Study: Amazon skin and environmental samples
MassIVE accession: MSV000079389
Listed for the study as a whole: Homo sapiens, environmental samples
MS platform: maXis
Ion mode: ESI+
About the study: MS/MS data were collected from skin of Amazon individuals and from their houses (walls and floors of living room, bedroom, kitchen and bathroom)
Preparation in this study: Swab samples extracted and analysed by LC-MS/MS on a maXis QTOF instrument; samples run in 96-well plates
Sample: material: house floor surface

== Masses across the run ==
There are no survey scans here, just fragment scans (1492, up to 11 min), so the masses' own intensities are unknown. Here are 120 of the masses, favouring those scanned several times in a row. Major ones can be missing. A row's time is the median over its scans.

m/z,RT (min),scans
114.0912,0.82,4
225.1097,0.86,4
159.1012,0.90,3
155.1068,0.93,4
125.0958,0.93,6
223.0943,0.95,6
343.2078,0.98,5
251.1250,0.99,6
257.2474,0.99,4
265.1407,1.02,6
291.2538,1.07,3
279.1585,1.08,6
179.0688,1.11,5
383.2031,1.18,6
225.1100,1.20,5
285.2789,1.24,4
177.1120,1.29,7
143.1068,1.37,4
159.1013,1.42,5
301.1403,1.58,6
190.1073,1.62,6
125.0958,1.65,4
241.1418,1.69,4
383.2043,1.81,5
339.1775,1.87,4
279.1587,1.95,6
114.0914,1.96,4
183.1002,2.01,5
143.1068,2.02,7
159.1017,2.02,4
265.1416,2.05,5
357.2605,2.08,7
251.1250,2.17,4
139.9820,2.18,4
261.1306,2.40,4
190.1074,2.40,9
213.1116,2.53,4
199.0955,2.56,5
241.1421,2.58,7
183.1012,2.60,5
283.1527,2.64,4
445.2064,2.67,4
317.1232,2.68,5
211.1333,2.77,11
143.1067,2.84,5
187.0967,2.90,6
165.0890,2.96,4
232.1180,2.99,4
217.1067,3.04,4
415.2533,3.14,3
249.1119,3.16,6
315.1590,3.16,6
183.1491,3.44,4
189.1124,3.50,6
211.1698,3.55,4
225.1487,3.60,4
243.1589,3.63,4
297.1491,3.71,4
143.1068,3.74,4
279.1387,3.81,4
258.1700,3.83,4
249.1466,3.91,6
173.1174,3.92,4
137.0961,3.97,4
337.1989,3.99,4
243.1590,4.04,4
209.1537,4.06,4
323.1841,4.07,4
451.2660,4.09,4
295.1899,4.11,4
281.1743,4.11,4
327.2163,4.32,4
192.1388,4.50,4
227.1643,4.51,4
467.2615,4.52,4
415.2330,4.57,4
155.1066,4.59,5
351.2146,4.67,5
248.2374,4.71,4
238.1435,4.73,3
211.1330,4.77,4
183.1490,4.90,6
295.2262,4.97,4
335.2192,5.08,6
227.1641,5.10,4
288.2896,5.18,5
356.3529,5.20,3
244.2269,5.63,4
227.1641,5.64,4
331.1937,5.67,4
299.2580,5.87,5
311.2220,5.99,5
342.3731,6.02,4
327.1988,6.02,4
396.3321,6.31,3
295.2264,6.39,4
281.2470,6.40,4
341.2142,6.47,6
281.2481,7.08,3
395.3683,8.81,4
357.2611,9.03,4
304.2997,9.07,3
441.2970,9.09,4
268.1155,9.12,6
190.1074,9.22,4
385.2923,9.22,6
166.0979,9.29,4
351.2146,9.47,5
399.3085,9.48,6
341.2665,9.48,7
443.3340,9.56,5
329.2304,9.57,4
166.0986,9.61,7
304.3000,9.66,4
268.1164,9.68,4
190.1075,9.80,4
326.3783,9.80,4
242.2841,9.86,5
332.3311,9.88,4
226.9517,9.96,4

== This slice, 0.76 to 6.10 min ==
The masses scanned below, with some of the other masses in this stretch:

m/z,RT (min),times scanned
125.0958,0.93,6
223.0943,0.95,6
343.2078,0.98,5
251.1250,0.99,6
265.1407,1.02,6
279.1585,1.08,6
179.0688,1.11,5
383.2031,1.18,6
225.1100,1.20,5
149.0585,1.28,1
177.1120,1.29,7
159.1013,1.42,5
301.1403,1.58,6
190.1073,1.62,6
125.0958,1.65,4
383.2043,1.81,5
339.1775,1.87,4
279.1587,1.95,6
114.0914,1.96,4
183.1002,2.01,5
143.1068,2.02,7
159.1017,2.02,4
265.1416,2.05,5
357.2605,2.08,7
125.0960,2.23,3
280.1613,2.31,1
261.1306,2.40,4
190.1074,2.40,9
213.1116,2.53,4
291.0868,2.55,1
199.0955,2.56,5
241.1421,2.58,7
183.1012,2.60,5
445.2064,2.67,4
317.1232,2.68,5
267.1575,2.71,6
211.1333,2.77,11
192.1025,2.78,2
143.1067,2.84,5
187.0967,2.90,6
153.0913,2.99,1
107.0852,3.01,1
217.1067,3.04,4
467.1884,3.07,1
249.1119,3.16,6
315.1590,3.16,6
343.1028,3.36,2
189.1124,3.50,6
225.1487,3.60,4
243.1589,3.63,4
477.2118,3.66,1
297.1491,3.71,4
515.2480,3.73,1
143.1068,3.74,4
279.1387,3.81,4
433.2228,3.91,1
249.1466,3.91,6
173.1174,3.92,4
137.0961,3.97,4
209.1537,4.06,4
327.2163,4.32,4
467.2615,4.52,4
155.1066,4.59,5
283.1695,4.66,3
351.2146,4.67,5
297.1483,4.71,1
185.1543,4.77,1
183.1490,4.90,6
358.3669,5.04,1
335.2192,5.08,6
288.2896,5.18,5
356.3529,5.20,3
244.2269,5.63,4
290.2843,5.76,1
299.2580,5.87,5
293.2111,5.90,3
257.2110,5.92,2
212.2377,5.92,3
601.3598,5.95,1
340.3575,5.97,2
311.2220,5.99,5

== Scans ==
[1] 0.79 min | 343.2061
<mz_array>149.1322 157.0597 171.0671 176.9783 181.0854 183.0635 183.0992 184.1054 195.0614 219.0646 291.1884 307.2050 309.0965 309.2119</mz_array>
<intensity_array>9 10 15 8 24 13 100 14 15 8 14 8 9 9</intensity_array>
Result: By mass alone: 149.1322 C11H17+.

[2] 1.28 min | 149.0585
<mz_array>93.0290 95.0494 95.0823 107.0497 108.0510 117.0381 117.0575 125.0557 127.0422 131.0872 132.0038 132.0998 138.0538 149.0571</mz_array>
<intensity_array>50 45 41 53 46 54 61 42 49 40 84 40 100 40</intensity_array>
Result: By mass alone: 107.0497 C7H7O+.

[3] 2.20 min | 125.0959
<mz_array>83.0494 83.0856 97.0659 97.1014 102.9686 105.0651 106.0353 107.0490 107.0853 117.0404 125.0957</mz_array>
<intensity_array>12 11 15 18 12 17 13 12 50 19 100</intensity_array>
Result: Composition C8H13O+; not identified further.
Possible structures for C8H12O [M+H]+ (probability): 2,3-Dimethyl-2-cyclohexen-1-one, CC1=C(C)C(=O)CCC1: 0.22; other: 0.78
Peaks: 83.0494 C5H7O+; 83.0856 C6H11+; 97.1014 C7H13+; 107.0853 C8H11+; 125.0957 precursor

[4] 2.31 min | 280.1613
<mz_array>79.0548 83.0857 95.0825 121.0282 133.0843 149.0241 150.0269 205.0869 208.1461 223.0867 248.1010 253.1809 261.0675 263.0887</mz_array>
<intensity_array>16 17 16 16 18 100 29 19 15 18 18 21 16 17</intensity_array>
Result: By mass alone: 83.0857 C6H11+, 79.0548 C6H7+.

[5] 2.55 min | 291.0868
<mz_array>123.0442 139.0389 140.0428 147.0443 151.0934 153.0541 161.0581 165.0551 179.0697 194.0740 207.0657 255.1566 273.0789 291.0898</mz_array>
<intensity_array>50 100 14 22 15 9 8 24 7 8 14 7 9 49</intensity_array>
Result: Composition C15H15O6+; not identified further.
Possible structures for C15H14O6 [M+H]+ (probability): epicatechin, Oc1cc(O)c2c(c1)OC(c1ccc(O)c(O)c1)C(O)C2: 0.24; Robinetinidol, Oc1ccc2c(c1)OC(c1cc(O)c(O)c(O)c1)C(O)C2: 0.06; 2-(2,3-dihydroxyphenyl)-3,4-dihydro-2H-chromene-3,5,7-triol, Oc1cc(O)c2c(c1)OC(c1cccc(O)c1O)C(O)C2: 0.04; Mesquitol, Oc1ccc(C2Oc3c(ccc(O)c3O)CC2O)cc1O: 0.03; other: 0.63
Peaks: 123.0442 C7H7O2+; 139.0389 C7H7O3+; 147.0443 C9H7O2+; 153.0541 C8H9O3+; 165.0551 C9H9O3+; 179.0697 C10H11O3+; 207.0657 C11H11O4+; 291.0898 precursor

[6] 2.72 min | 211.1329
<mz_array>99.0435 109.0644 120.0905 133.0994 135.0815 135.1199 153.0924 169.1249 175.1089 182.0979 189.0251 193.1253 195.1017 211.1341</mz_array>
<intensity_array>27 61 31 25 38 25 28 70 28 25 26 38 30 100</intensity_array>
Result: Composition C12H19O3+; not identified further.

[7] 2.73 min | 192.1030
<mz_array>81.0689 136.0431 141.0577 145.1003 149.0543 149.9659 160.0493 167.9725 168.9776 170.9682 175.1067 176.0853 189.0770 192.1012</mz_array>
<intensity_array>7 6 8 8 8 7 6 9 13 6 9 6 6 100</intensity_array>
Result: Composition C11H14NO2+; not identified further. This scan alone may not settle the call.

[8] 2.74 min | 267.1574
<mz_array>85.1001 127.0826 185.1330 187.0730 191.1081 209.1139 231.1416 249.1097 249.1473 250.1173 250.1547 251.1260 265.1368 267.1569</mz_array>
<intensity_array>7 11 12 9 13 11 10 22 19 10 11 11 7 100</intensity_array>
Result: Precursor loses H2O to 249.1473. By mass alone: 85.1001 C6H13+.

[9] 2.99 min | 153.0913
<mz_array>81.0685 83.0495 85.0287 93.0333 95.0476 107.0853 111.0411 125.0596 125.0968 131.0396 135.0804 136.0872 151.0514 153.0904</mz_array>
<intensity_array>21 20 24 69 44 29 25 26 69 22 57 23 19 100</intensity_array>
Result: Composition C9H13O2+; not identified further.
Possible structures for C9H12O2 [M+H]+ (probability): 2-butylcyclopent-4-ene-1,3-dione, CCCCC1C(=O)C=CC1=O: 0.05; 2-propyl-2H-oxepin-7-one, CCCC1C=CC=CC(=O)O1: 0.05; other: 0.90
Peaks: 83.0495 C5H7O+; 85.0287 C4H5O2+; 93.0333 C6H5O+; 107.0853 C8H11+; 125.0596 C7H9O2+; 125.0968 C8H13O+; 135.0804 C9H11O+; 136.0872 C9H12O+•; 153.0904 precursor

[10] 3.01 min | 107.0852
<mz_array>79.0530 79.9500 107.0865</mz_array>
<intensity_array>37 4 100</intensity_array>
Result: Composition C8H11+; not identified further. This scan alone may not settle the call.

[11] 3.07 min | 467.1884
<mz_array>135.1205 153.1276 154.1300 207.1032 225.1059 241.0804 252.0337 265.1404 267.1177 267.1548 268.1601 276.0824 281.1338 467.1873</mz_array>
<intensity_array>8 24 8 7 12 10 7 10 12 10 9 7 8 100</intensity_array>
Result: Best ion formula, uncertain: C21H32NaO10+. Another ion of the same compound would help confirm this.

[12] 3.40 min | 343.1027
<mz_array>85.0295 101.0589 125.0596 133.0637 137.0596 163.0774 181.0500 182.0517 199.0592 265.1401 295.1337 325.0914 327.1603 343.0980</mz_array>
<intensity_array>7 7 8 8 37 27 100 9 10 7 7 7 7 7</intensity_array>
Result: Composition C15H19O9+; not identified further.
Peaks: 85.0295 C4H5O2+; 101.0589 C5H9O2+; 125.0596 C7H9O2+; 137.0596 C8H9O2+; 181.0500 C9H9O4+; 199.0592 C9H11O5+; 325.0914 C15H17O8+

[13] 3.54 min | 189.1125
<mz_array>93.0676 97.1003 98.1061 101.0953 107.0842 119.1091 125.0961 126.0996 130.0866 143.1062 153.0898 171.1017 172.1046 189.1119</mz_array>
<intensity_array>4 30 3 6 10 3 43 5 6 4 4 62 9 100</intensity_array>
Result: Composition C9H17O4+; not identified further. This scan alone may not settle the call.
Possible structures for C9H16O4 [M+H]+ (probability): Azelaic acid, O=C(O)CCCCCCCC(=O)O: 0.29; 3-ethyl-4-hydroxy-6-(hydroxymethyl)-3-methyloxan-2-one, CCC1(C)C(=O)OC(CO)CC1O: 0.03; other: 0.68
Peaks: 97.1003 C7H13+; 101.0953 C6H13O+; 125.0961 C8H13O+; 143.1062 C8H15O2+; 171.1017 C9H15O3+; 189.1119 precursor

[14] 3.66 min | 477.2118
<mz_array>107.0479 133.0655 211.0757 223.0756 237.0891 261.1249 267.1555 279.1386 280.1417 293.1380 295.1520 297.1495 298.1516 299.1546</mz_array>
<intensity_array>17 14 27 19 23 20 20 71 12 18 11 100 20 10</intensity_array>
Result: Ion C25H33O9+, likely [M+H]+ of C25H32O9; structure open.
Peaks: 133.0655 C9H9O+; 211.0757 C14H11O2+; 223.0756 C15H11O2+; 279.1386 C19H19O2+; 293.1380 C16H21O5+; 297.1495 C19H21O3+

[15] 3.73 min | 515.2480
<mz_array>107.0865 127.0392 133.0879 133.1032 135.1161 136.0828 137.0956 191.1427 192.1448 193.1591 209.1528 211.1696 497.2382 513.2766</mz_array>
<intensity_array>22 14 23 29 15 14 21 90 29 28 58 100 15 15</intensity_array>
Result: Composition C25H39O11+; not identified further.
Peaks: 107.0865 C8H11+; 127.0392 C6H7O3+; 135.1161 C10H15+; 137.0956 C9H13O+; 191.1427 C13H19O+; 193.1591 C13H21O+; 209.1528 C13H21O2+; 211.1696 C13H23O2+; 497.2382 C25H37O10+

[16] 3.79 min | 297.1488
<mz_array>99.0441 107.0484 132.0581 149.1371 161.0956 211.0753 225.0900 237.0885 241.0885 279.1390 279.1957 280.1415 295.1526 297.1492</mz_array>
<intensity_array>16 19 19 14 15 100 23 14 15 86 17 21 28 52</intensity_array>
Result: Ion C19H21O3+, likely [M+H]+ of C19H20O3; structure open.
Possible structures for C19H20O3 [M+H]+ (probability): Acerogenin L, O=C1CCCCc2ccc(cc2)Oc2cc(ccc2O)CC1: 0.11; Oc1ccc2cc1Oc1ccc(cc1)CCC(O)CCC=C2 (in silico): 0.05; other: 0.84
Peaks: 99.0441 C5H7O2+; 107.0484 C7H7O+; 161.0956 C11H13O+; 211.0753 C14H11O2+; 225.0900 C15H13O2+; 279.1390 C19H19O2+; 297.1492 precursor

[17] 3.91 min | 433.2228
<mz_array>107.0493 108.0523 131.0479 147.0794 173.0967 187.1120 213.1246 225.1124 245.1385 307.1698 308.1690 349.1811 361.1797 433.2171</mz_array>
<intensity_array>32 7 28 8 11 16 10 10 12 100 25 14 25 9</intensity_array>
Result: Ion C24H33O7+, likely [M+H]+ of C24H32O7; structure open.
Peaks: 107.0493 C7H7O+; 147.0794 C10H11O+; 173.0967 C12H13O+; 187.1120 C13H15O+; 225.1124 C12H17O4+; 245.1385 C12H21O5+; 307.1698 C21H23O2+; 349.1811 C23H25O3+; 361.1797 C24H25O3+; 433.2171 precursor

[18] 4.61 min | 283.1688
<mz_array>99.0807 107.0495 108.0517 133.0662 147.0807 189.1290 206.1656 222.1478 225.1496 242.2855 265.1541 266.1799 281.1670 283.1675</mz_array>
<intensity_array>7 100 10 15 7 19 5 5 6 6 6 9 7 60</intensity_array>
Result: Composition C19H23O2+; not identified further.
Peaks: 99.0807 C6H11O+; 107.0495 C7H7O+; 147.0807 C10H11O+; 283.1675 precursor

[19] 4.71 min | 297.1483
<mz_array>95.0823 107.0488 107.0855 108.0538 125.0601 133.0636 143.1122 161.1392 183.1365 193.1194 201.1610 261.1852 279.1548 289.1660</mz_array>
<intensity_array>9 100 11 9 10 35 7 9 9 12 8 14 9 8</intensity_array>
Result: Composition C19H21O3+; not identified further.
Possible structures for C19H20O3 [M+H]+ (probability): Platyphyllenone, O=C(C=CCCc1ccc(O)cc1)CCc1ccc(O)cc1: 0.13; other: 0.87
Peaks: 107.0488 C7H7O+; 107.0855 C8H11+; 125.0601 C7H9O2+

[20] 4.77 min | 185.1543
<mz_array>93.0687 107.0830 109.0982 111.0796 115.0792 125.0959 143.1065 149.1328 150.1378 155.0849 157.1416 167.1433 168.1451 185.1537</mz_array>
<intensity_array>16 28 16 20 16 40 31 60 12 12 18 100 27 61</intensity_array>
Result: Composition C11H21O2+; not identified further. Likely class: Lactones.
Possible structures for C11H20O2 [M+H]+ (probability): delta-Undecalactone, CCCCCCC1CCCC(=O)O1: 0.19; CCCCCCC1(C)CCC(=O)O1: 0.11; gamma-Undecalactone, CCCCCCCC1CCC(=O)O1: 0.06; other: 0.64
Peaks: 111.0796 C7H11O+; 125.0959 C8H13O+; 143.1065 C8H15O2+; 149.1328 C11H17+; 167.1433 C11H19O+; 185.1537 precursor

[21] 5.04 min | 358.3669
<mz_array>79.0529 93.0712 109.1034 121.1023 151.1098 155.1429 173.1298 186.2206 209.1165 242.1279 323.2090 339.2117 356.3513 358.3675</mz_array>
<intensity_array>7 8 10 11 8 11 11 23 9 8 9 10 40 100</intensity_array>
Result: Best ion formula, uncertain: C22H48NO2+. This scan alone may not settle the call.

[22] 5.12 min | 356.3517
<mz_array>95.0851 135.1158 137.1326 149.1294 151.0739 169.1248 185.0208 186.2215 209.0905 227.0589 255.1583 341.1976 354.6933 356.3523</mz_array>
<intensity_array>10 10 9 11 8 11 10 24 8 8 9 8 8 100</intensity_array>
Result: Best ion formula, uncertain: C22H46NO2+. This scan alone may not settle the call.

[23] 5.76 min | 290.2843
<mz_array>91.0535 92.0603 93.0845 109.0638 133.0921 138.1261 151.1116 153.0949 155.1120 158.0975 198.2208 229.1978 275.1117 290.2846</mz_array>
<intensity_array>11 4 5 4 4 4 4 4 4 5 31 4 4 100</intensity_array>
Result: Composition C20H36N+; not identified further.

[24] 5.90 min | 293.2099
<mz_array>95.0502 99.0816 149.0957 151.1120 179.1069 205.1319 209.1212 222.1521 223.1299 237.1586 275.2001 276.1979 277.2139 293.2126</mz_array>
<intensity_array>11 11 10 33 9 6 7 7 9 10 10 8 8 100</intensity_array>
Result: Best ion formula, uncertain: C18H29O3+. This scan alone may not settle the call.

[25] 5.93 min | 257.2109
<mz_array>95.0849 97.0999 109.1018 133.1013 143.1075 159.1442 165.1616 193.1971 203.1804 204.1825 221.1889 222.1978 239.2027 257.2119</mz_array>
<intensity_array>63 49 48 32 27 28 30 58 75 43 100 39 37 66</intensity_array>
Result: Composition C15H29O3+; not identified further.

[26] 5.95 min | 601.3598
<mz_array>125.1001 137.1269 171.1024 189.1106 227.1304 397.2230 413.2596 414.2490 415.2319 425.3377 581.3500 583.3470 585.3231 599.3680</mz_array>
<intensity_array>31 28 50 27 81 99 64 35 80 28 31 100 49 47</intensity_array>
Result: Precursor loses H2O to 583.3470, HF to 581.3500. By mass alone: 171.1024 C9H15O3+.

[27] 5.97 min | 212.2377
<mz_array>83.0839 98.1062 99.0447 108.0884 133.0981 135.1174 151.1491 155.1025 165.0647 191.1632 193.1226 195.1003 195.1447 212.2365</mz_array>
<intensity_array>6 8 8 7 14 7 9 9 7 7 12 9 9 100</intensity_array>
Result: Best ion formula, uncertain: C14H30N+.

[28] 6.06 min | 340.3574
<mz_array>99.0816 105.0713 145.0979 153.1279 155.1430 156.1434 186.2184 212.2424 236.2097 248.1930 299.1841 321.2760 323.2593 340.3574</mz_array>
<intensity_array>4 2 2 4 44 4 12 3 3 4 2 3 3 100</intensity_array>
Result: Best ion formula, uncertain: C22H46NO+.
Peaks: 153.1279 C10H17O+; 155.1430 C10H19O+; 340.3574 precursor

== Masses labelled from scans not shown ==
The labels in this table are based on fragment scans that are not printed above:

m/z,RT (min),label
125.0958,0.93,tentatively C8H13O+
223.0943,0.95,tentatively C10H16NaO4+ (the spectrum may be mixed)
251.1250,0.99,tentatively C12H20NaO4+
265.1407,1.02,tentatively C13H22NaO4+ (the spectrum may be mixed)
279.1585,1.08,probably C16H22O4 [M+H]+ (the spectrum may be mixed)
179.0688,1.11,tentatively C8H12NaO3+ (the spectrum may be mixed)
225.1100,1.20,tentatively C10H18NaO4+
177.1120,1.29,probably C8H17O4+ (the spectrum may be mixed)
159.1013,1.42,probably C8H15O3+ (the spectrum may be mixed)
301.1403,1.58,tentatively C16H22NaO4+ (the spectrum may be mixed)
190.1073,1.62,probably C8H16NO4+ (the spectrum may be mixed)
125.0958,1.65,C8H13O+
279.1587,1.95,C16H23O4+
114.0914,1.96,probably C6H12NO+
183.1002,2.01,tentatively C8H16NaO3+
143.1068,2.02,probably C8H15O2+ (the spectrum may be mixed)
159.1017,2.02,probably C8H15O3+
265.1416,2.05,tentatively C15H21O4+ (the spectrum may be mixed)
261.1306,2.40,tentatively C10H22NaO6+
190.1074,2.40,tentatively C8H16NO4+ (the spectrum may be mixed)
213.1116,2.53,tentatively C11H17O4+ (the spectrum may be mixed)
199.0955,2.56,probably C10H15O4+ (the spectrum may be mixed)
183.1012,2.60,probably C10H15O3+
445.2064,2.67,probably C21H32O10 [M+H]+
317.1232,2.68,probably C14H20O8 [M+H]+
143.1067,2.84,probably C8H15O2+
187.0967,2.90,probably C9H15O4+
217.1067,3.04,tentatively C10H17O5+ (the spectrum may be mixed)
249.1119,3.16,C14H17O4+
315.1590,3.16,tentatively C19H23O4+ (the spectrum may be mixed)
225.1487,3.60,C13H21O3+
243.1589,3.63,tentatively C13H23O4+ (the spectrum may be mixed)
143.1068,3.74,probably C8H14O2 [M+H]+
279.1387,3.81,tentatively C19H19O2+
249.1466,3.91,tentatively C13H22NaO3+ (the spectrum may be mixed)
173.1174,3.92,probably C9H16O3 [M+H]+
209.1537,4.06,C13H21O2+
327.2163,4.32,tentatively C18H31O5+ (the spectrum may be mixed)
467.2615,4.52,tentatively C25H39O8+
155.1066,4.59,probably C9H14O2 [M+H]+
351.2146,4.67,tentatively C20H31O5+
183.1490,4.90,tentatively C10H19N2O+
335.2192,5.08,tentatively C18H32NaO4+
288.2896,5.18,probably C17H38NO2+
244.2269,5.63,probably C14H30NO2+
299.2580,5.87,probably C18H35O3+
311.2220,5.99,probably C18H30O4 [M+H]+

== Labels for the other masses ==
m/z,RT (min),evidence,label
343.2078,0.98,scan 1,no label
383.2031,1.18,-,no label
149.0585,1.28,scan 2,no label
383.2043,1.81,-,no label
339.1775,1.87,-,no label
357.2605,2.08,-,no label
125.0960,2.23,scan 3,C8H13O+
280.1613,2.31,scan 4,no label
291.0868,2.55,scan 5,C15H15O6+
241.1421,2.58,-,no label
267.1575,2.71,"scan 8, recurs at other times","no label (perhaps background, or a peak's tail)"
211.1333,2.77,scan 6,probably C12H19O3+
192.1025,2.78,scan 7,probably C11H14NO2+
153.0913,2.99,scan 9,C9H13O2+
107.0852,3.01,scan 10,probably C8H11+
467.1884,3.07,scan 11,tentatively C21H32NaO10+
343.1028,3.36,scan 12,C15H19O9+
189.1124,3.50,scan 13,probably C9H17O4+
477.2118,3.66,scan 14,probably C25H32O9 [M+H]+
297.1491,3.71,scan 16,probably C19H20O3 [M+H]+
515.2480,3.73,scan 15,C25H39O11+
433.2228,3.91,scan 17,probably C24H32O7 [M+H]+
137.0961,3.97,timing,probably [M+H-2H2O]+ of the molecule that gives 173.1174 (C9H16O3)
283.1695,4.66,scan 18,C19H23O2+
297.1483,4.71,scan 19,C19H21O3+
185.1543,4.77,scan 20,C11H21O2+
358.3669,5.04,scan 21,tentatively C22H48NO2+
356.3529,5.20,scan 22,tentatively C22H46NO2+
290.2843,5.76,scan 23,probably C20H36N+
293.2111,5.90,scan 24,tentatively C18H29O3+
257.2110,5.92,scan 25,probably C15H29O3+
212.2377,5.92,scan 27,tentatively C14H30N+
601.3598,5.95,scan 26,no label
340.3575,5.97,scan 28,tentatively C22H46NO+

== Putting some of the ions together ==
- At 3.92 min, 2 masses probably come from one molecule, C9H16O3: 173.1174 [M+H]+ and 137.0961 [M+H-2H2O]+.